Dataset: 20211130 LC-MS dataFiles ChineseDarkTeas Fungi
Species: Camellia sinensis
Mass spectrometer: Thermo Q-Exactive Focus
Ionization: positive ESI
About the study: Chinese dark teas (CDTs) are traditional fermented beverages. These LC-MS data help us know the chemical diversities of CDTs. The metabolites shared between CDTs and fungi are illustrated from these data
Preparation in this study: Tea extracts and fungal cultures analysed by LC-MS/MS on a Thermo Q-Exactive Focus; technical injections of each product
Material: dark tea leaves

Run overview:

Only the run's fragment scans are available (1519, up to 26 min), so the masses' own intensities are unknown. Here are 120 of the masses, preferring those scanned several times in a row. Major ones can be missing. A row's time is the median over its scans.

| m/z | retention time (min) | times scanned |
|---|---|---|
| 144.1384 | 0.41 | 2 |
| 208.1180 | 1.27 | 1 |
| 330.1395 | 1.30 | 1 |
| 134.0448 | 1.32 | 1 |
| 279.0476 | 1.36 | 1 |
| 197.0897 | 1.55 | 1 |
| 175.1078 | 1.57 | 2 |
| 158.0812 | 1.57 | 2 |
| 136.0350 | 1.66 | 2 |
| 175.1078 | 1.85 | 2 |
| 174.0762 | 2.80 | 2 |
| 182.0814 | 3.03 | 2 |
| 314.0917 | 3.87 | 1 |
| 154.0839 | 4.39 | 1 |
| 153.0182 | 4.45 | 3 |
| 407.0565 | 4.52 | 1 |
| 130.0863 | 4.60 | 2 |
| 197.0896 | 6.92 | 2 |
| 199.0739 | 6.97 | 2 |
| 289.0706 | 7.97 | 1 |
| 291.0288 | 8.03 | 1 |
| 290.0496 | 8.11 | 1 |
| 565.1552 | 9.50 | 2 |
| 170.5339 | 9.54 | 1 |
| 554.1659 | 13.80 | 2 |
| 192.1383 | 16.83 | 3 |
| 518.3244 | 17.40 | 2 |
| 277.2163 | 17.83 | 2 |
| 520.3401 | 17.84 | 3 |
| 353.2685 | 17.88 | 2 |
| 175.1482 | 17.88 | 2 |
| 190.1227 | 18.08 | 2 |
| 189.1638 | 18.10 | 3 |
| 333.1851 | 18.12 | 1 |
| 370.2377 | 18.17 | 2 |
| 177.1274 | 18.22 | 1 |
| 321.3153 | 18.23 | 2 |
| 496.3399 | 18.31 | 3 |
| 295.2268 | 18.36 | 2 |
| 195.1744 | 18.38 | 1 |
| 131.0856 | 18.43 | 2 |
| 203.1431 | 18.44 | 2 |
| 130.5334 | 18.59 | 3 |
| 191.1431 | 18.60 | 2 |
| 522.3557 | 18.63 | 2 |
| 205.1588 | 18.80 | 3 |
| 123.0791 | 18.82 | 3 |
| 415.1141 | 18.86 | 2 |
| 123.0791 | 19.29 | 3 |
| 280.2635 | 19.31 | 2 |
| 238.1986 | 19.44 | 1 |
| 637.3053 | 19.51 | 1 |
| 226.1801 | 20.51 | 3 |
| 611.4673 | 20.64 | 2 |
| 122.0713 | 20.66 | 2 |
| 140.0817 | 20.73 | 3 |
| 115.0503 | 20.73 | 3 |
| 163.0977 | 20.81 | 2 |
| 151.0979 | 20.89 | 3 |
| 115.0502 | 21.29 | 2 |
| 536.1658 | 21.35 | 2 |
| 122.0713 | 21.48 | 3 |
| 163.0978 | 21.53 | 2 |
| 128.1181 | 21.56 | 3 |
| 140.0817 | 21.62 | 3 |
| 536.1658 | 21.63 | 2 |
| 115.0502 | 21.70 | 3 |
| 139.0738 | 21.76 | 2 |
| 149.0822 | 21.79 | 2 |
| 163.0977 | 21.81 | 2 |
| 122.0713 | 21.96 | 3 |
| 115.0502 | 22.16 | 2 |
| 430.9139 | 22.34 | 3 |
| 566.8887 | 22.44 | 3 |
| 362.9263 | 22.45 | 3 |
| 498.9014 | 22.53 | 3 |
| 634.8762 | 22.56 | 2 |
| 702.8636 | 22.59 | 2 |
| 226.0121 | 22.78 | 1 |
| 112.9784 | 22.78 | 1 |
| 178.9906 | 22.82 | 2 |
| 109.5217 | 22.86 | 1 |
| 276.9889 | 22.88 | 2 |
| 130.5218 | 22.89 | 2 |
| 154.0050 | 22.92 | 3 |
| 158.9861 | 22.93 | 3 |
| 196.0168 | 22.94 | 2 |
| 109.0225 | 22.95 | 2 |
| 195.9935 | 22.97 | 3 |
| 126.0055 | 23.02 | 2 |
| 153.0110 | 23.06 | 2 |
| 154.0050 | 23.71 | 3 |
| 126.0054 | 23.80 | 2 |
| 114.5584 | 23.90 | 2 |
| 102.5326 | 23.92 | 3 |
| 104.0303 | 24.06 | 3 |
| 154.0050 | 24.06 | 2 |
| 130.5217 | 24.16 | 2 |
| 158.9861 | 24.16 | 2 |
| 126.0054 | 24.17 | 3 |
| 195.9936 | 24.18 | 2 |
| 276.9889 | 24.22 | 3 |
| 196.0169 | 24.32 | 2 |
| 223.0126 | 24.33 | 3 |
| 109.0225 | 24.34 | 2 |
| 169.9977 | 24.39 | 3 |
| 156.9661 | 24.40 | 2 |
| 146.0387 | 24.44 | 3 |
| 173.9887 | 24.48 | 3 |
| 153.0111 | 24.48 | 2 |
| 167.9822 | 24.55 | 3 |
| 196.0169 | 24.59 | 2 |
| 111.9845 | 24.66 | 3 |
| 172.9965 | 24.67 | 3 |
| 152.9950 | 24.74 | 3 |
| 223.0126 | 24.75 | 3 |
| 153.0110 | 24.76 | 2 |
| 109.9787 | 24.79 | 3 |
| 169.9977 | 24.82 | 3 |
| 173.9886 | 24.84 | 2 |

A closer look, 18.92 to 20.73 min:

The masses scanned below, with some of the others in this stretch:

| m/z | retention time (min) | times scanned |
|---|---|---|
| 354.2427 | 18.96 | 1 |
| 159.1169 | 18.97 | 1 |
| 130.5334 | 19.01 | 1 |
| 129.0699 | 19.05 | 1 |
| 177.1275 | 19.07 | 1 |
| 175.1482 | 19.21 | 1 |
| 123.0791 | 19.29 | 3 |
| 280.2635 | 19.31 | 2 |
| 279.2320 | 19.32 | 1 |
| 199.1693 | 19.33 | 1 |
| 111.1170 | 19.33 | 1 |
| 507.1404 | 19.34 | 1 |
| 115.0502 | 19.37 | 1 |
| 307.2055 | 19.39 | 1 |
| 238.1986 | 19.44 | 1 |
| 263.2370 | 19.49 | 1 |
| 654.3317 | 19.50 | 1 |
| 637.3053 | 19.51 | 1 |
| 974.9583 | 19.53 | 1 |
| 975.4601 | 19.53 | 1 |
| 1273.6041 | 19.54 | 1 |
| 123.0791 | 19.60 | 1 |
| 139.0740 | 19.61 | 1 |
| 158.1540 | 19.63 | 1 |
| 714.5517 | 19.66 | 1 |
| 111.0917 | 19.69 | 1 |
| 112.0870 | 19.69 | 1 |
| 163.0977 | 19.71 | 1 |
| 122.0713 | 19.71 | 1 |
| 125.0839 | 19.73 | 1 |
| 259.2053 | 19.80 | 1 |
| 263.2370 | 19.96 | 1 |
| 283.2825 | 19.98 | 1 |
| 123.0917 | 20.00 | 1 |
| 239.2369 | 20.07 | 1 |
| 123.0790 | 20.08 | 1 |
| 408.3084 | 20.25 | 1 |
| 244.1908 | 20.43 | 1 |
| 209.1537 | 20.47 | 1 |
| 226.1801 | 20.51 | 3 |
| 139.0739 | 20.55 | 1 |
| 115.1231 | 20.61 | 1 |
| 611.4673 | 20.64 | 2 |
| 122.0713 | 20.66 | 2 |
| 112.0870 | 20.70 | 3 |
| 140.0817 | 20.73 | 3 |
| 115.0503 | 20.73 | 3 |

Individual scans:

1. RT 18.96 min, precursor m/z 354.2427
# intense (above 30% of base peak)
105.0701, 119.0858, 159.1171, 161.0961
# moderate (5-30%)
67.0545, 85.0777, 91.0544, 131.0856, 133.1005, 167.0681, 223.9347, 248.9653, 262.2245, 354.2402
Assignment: Ion C23H32NO2+, likely [M+NH4]+ of C23H28O2; structure open. Confidence 0.71.
Peak formulas, by exact mass:
67.0545 C5H7+
91.0544 C7H7+
105.0701 C8H9+
119.0858 C9H11+
131.0856 C10H11+
133.1005 C10H13+
159.1171 C12H15+
161.0961 C11H13O+
354.2402 C23H32NO2+ precursor

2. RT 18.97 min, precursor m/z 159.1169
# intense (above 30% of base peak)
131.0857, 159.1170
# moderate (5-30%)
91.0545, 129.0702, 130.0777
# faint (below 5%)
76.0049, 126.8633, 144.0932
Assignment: Ion formula C12H15+; adduct and structure open. Confidence 0.99.
Peak formulas, by exact mass:
91.0545 C7H7+
129.0702 C10H9+
130.0777 C10H10+•
131.0857 C10H11+
159.1170 C12H15+ precursor

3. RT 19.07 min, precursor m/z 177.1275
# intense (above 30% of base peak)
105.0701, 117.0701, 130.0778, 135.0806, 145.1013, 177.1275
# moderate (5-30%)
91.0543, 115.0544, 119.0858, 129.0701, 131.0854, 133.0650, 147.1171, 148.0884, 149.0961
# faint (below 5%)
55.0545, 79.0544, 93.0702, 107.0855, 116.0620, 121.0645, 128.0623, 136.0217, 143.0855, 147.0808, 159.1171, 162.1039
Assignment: Ion formula C12H17O+; adduct and structure open. Confidence 1.00.
Peak formulas, by exact mass:
79.0544 C6H7+
91.0543 C7H7+
93.0702 C7H9+
105.0701 C8H9+
115.0544 C9H7+
117.0701 C9H9+
119.0858 C9H11+
129.0701 C10H9+
130.0778 C10H10+•
131.0854 C10H11+
133.0650 C9H9O+
135.0806 C9H11O+
145.1013 C11H13+
147.0808 C10H11O+
147.1171 C11H15+
148.0884 C10H12O+•
149.0961 C10H13O+
177.1275 C12H17O+ precursor

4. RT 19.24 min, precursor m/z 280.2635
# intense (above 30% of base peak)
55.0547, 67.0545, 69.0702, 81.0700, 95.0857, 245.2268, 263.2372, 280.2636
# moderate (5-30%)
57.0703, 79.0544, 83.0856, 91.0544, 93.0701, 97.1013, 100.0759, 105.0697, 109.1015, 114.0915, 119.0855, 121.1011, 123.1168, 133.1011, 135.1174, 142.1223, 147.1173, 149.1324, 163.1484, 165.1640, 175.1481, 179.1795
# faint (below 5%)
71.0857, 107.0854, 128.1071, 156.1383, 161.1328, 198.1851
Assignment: Ion formula C18H34NO+; adduct and structure open. Confidence 1.00. Likely class: Fatty Acyls.
Peak formulas, by exact mass:
55.0547 C4H7+
57.0703 C4H9+
67.0545 C5H7+
69.0702 C5H9+
71.0857 C5H11+
79.0544 C6H7+
81.0700 C6H9+
83.0856 C6H11+
91.0544 C7H7+
93.0701 C7H9+
95.0857 C7H11+
97.1013 C7H13+
100.0759 C5H10NO+
105.0697 C8H9+
107.0854 C8H11+
109.1015 C8H13+
114.0915 C6H12NO+
119.0855 C9H11+
121.1011 C9H13+
123.1168 C9H15+
128.1071 C7H14NO+
133.1011 C10H13+
135.1174 C10H15+
142.1223 C8H16NO+
147.1173 C11H15+
149.1324 C11H17+
163.1484 C12H19+
165.1640 C12H21+
179.1795 C13H23+
245.2268 C18H29+
263.2372 C18H31O+
280.2636 C18H34NO+ precursor

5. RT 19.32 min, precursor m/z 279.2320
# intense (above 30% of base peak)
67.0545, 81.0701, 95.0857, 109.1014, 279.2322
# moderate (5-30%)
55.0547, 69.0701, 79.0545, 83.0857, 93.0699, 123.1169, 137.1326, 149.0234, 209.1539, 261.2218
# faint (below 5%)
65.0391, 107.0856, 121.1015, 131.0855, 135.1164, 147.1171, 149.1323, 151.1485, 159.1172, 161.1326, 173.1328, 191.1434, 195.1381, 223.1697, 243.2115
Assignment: Ion formula C18H31O2+; adduct and structure open. Confidence 1.00. Likely class: Fatty Acyls.
Peak formulas, by exact mass:
55.0547 C4H7+
67.0545 C5H7+
69.0701 C5H9+
79.0545 C6H7+
81.0701 C6H9+
83.0857 C6H11+
93.0699 C7H9+
95.0857 C7H11+
109.1014 C8H13+
121.1015 C9H13+
123.1169 C9H15+
137.1326 C10H17+
151.1485 C11H19+
209.1539 C13H21O2+
223.1697 C14H23O2+
243.2115 C18H27+
261.2218 C18H29O+
279.2322 C18H31O2+ precursor

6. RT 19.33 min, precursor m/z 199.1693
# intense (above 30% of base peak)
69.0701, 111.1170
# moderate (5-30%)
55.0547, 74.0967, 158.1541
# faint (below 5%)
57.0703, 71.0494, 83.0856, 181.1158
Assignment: Ion formula C12H23O2+; adduct and structure open. Confidence 1.00.
Peak formulas, by exact mass:
55.0547 C4H7+
69.0701 C5H9+
71.0494 C4H7O+
83.0856 C6H11+
111.1170 C8H15+

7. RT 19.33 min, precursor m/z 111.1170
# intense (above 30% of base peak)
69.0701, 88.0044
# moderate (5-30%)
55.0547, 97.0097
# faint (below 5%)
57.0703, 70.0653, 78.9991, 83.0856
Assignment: Ion formula C8H15+; adduct and structure open. Confidence 0.99.
Peak formulas, by exact mass:
55.0547 C4H7+
69.0701 C5H9+

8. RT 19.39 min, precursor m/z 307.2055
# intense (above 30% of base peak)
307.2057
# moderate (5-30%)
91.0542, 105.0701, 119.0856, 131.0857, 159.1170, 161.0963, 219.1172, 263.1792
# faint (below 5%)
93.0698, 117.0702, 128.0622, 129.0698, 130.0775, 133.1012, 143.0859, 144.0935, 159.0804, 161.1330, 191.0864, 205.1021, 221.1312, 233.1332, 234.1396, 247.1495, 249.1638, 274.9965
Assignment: Ion formula C22H27O+; adduct and structure open. Confidence 0.96.
Peak formulas, by exact mass:
91.0542 C7H7+
93.0698 C7H9+
105.0701 C8H9+
117.0702 C9H9+
119.0856 C9H11+
128.0622 C10H8+•
129.0698 C10H9+
130.0775 C10H10+•
131.0857 C10H11+
133.1012 C10H13+
143.0859 C11H11+
159.0804 C11H11O+
159.1170 C12H15+
161.0963 C11H13O+
161.1330 C12H17+
191.0864 C15H11+
205.1021 C16H13+
219.1172 C17H15+
233.1332 C18H17+
247.1495 C19H19+
249.1638 C19H21+
263.1792 C20H23+
307.2057 C22H27O+ precursor

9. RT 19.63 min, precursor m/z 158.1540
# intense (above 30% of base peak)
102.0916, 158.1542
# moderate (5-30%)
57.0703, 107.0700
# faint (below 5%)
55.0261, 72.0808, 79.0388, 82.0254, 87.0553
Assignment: Ion C9H20NO+, likely [M+H]+ of C9H19NO; structure open. Confidence 0.94.
Peak formulas, by exact mass:
57.0703 C4H9+
72.0808 C4H10N+
102.0916 C5H12NO+
158.1542 C9H20NO+ precursor

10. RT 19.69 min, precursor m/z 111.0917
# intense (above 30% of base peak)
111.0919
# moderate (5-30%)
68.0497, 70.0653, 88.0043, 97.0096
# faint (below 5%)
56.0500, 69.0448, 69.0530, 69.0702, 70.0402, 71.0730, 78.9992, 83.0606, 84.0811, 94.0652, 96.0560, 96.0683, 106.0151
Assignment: Ion formula C6H11N2+; adduct and structure open. Confidence 1.00.
Peak formulas, by exact mass:
56.0500 C3H6N+
68.0497 C4H6N+
70.0653 C4H8N+
84.0811 C5H10N+
94.0652 C6H8N+
111.0919 C6H11N2+ precursor

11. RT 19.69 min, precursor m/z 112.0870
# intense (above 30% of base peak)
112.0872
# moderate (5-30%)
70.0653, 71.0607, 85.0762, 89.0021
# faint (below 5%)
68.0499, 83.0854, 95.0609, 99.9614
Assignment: Ion formula C5H10N3+; adduct and structure open. Confidence 1.00.
Peak formulas, by exact mass:
68.0499 C4H6N+
70.0653 C4H8N+
71.0607 C3H7N2+
85.0762 C4H9N2+
95.0609 C5H7N2+
112.0872 C5H10N3+ precursor

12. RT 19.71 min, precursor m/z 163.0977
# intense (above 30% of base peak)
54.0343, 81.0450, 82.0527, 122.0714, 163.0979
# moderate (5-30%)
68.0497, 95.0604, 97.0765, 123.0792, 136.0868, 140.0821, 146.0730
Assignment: Ion formula C8H11N4+; adduct and structure open. Confidence 1.00.
Peak formulas, by exact mass:
54.0343 C3H4N+
68.0497 C4H6N+
81.0450 C4H5N2+
95.0604 C5H7N2+
97.0765 C5H9N2+
122.0714 C6H8N3+
123.0792 C6H9N3+•
136.0868 C7H10N3+
163.0979 C8H11N4+ precursor

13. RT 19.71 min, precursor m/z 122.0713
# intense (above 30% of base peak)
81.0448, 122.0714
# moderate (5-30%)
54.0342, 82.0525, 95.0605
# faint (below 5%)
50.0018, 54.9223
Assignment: Ion formula C6H8N3+; adduct and structure open. Confidence 1.00.
Peak formulas, by exact mass:
50.0018 C3N+
54.0342 C3H4N+
81.0448 C4H5N2+
95.0605 C5H7N2+
122.0714 C6H8N3+ precursor

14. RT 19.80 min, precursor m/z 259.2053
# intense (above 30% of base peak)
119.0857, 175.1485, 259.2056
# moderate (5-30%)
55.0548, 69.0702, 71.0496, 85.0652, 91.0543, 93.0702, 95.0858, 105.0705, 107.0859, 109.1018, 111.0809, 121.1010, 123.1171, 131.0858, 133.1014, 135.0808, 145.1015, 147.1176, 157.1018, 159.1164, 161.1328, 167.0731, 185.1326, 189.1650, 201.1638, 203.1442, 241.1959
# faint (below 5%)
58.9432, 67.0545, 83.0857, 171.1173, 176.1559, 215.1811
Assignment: Ion formula C18H27O+; adduct and structure open. Confidence 1.00. Likely class: Prenol lipids.
Peak formulas, by exact mass:
55.0548 C4H7+
67.0545 C5H7+
69.0702 C5H9+
71.0496 C4H7O+
83.0857 C6H11+
85.0652 C5H9O+
91.0543 C7H7+
93.0702 C7H9+
95.0858 C7H11+
105.0705 C8H9+
107.0859 C8H11+
109.1018 C8H13+
111.0809 C7H11O+
119.0857 C9H11+
121.1010 C9H13+
123.1171 C9H15+
131.0858 C10H11+
133.1014 C10H13+
135.0808 C9H11O+
145.1015 C11H13+
147.1176 C11H15+
157.1018 C12H13+
159.1164 C12H15+
161.1328 C12H17+
171.1173 C13H15+
175.1485 C13H19+
185.1326 C14H17+
189.1650 C14H21+
201.1638 C15H21+
203.1442 C14H19O+
241.1959 C18H25+
259.2056 C18H27O+ precursor

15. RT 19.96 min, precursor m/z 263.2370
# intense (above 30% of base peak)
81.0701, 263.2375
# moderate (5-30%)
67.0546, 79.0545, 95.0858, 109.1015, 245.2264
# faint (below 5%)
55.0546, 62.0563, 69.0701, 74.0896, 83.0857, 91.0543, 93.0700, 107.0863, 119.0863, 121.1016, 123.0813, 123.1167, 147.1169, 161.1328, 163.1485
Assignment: Ion formula C18H31O+; adduct and structure open. Confidence 1.00. Likely class: Fatty Acyls.
Peak formulas, by exact mass:
55.0546 C4H7+
67.0546 C5H7+
69.0701 C5H9+
79.0545 C6H7+
81.0701 C6H9+
83.0857 C6H11+
91.0543 C7H7+
93.0700 C7H9+
95.0858 C7H11+
107.0863 C8H11+
109.1015 C8H13+
119.0863 C9H11+
121.1016 C9H13+
123.0813 C8H11O+
123.1167 C9H15+
147.1169 C11H15+
161.1328 C12H17+
163.1485 C12H19+
245.2264 C18H29+
263.2375 C18H31O+ precursor

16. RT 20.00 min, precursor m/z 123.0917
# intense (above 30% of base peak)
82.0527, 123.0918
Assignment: Ion C7H11N2+, likely [M+H]+ of C7H10N2; structure open. A better scan would help confirm this. Confidence 0.86.

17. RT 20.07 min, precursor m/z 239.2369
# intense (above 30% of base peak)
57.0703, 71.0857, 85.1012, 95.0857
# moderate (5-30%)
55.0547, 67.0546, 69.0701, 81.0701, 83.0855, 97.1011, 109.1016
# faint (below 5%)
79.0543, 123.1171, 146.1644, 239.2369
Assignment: Ion formula C16H31O+; adduct and structure open. Confidence 1.00. Likely class: Fatty Acyls.
Peak formulas, by exact mass:
55.0547 C4H7+
57.0703 C4H9+
67.0546 C5H7+
69.0701 C5H9+
71.0857 C5H11+
81.0701 C6H9+
83.0855 C6H11+
85.1012 C6H13+
95.0857 C7H11+
97.1011 C7H13+
109.1016 C8H13+
123.1171 C9H15+
239.2369 C16H31O+ precursor

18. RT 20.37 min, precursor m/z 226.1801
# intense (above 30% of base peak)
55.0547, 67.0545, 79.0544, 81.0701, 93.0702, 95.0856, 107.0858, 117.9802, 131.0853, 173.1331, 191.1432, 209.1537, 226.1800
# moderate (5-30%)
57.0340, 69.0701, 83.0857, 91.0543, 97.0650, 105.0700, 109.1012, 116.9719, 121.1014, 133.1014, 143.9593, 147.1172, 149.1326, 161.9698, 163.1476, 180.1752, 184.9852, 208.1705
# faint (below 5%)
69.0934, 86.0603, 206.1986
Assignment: Ion formula C13H24NO2+; adduct and structure open. Confidence 1.00.
Peak formulas, by exact mass:
55.0547 C4H7+
57.0340 C3H5O+
67.0545 C5H7+
69.0701 C5H9+
79.0544 C6H7+
81.0701 C6H9+
83.0857 C6H11+
86.0603 C4H8NO+
91.0543 C7H7+
93.0702 C7H9+
95.0856 C7H11+
97.0650 C6H9O+
105.0700 C8H9+
107.0858 C8H11+
109.1012 C8H13+
121.1014 C9H13+
131.0853 C10H11+
133.1014 C10H13+
147.1172 C11H15+
149.1326 C11H17+
163.1476 C12H19+
173.1331 C13H17+
180.1752 C12H22N+
191.1432 C13H19O+
208.1705 C13H22NO+
209.1537 C13H21O2+
226.1800 C13H24NO2+ precursor

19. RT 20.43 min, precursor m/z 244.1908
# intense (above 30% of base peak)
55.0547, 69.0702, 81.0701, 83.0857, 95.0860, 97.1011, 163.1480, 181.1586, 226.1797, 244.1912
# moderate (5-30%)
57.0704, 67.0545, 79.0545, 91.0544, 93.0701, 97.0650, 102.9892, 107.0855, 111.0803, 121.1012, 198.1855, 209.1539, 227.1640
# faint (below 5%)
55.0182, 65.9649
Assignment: Level 3: related to the [M+H]+ ion of Brassylic acid, O=C(O)CCCCCCCCCCCC(=O)O, with +HN -O (-0.9840 Da). Formula C13H25NO3, [M+H]+. Most simply O replaced by NH (such as acid to amide), position undetermined. The formula is firmer than the structure.
Peak formulas, by exact mass:
55.0182 C3H3O+
55.0547 C4H7+
57.0704 C4H9+
67.0545 C5H7+
69.0702 C5H9+
79.0545 C6H7+
81.0701 C6H9+
83.0857 C6H11+
91.0544 C7H7+
93.0701 C7H9+
95.0860 C7H11+
97.0650 C6H9O+
97.1011 C7H13+
107.0855 C8H11+
111.0803 C7H11O+
121.1012 C9H13+
163.1480 C12H19+
181.1586 C12H21O+
198.1855 C12H24NO+
209.1539 C13H21O2+
226.1797 C13H24NO2+
227.1640 C13H23O3+
244.1912 C13H26NO3+ precursor

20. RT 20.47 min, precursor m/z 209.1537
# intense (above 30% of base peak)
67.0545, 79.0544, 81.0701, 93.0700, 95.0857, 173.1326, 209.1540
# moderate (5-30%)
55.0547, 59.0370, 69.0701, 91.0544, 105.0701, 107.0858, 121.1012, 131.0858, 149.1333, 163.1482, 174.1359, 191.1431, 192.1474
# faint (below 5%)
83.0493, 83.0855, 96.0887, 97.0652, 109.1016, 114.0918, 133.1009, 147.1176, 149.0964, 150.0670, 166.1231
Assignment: Ion formula C13H21O2+; adduct and structure open. Confidence 1.00.
Peak formulas, by exact mass:
55.0547 C4H7+
67.0545 C5H7+
69.0701 C5H9+
79.0544 C6H7+
81.0701 C6H9+
83.0493 C5H7O+
83.0855 C6H11+
91.0544 C7H7+
93.0700 C7H9+
95.0857 C7H11+
97.0652 C6H9O+
105.0701 C8H9+
107.0858 C8H11+
109.1016 C8H13+
121.1012 C9H13+
131.0858 C10H11+
133.1009 C10H13+
147.1176 C11H15+
149.0964 C10H13O+
149.1333 C11H17+
163.1482 C12H19+
173.1326 C13H17+
191.1431 C13H19O+
209.1540 C13H21O2+ precursor

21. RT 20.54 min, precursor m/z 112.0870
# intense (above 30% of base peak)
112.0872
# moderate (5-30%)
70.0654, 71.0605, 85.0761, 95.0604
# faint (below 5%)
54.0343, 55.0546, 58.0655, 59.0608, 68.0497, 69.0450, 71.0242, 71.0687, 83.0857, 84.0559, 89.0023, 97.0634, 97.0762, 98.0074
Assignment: Ion formula C5H10N3+; adduct and structure open. Confidence 1.00.
Peak formulas, by exact mass:
54.0343 C3H4N+
55.0546 C4H7+
58.0655 C3H8N+
68.0497 C4H6N+
70.0654 C4H8N+
71.0605 C3H7N2+
84.0559 C3H6N3+
85.0761 C4H9N2+
95.0604 C5H7N2+
112.0872 C5H10N3+ precursor

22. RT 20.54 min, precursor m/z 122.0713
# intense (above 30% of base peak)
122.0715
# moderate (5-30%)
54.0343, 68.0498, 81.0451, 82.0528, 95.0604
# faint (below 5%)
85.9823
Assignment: Ion formula C6H8N3+; adduct and structure open. Confidence 1.00.
Peak formulas, by exact mass:
54.0343 C3H4N+
68.0498 C4H6N+
81.0451 C4H5N2+
95.0604 C5H7N2+
122.0715 C6H8N3+ precursor

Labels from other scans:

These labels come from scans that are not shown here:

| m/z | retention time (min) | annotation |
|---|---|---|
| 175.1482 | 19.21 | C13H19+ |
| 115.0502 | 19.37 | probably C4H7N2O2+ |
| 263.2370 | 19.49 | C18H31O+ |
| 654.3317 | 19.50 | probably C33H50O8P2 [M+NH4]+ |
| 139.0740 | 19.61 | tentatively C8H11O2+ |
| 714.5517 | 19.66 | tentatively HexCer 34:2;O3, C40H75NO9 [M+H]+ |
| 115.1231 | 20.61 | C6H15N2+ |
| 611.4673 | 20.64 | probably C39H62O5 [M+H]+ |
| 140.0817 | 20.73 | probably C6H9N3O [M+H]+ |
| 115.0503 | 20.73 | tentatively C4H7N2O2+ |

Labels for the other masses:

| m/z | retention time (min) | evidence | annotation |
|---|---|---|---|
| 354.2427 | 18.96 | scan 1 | probably C23H28O2 [M+NH4]+ |
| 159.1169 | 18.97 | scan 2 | C12H15+ |
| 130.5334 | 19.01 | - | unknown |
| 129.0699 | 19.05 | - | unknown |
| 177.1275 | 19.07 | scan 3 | C12H17O+ |
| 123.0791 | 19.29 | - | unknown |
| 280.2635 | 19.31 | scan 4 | C18H34NO+ |
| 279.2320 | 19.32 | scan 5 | C18H31O2+ |
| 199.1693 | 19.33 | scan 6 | C12H23O2+ |
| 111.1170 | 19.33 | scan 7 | C8H15+ |
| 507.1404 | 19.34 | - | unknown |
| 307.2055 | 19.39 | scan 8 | C22H27O+ |
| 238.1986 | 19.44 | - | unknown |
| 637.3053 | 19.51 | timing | probably [M+H]+ of the molecule that gives 654.3317 (C33H50O8P2) |
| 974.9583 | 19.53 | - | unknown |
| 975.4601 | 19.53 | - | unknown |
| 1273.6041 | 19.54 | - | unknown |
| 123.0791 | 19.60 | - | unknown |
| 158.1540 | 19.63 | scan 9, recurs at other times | probably C9H19NO [M+H]+ (perhaps background, or a peak's tail) |
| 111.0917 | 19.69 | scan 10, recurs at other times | C6H11N2+ (perhaps background, or a peak's tail) |
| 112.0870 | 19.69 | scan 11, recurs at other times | C5H10N3+ (perhaps background, or a peak's tail) |
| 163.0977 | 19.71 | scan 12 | C8H11N4+ |
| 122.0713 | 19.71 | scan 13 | C6H8N3+ |
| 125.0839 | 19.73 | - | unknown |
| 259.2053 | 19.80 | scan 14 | C18H27O+ |
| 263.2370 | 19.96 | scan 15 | C18H31O+ |
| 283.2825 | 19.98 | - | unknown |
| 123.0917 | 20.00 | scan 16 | probably C7H10N2 [M+H]+ |
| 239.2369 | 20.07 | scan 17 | C16H31O+ |
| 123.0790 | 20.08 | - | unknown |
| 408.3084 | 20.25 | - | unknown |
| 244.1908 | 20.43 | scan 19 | probably C13H25NO3 [M+H]+ |
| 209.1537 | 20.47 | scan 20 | C13H21O2+ |
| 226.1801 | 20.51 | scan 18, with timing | probably [M+H-H2O]+ of the molecule that gives 244.1908 (C13H25NO3) |
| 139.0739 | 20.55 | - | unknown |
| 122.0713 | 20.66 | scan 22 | C6H8N3+ |
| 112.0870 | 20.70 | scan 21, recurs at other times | C5H10N3+ (perhaps background, or a peak's tail) |

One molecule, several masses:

- At 19.50 min, 2 masses probably come from one molecule, C33H50O8P2: 654.3317 [M+NH4]+ and 637.3053 [M+H]+.
- At 20.43 min, 2 masses probably come from one molecule, C13H25NO3: 244.1908 [M+H]+ and 226.1801 [M+H-H2O]+.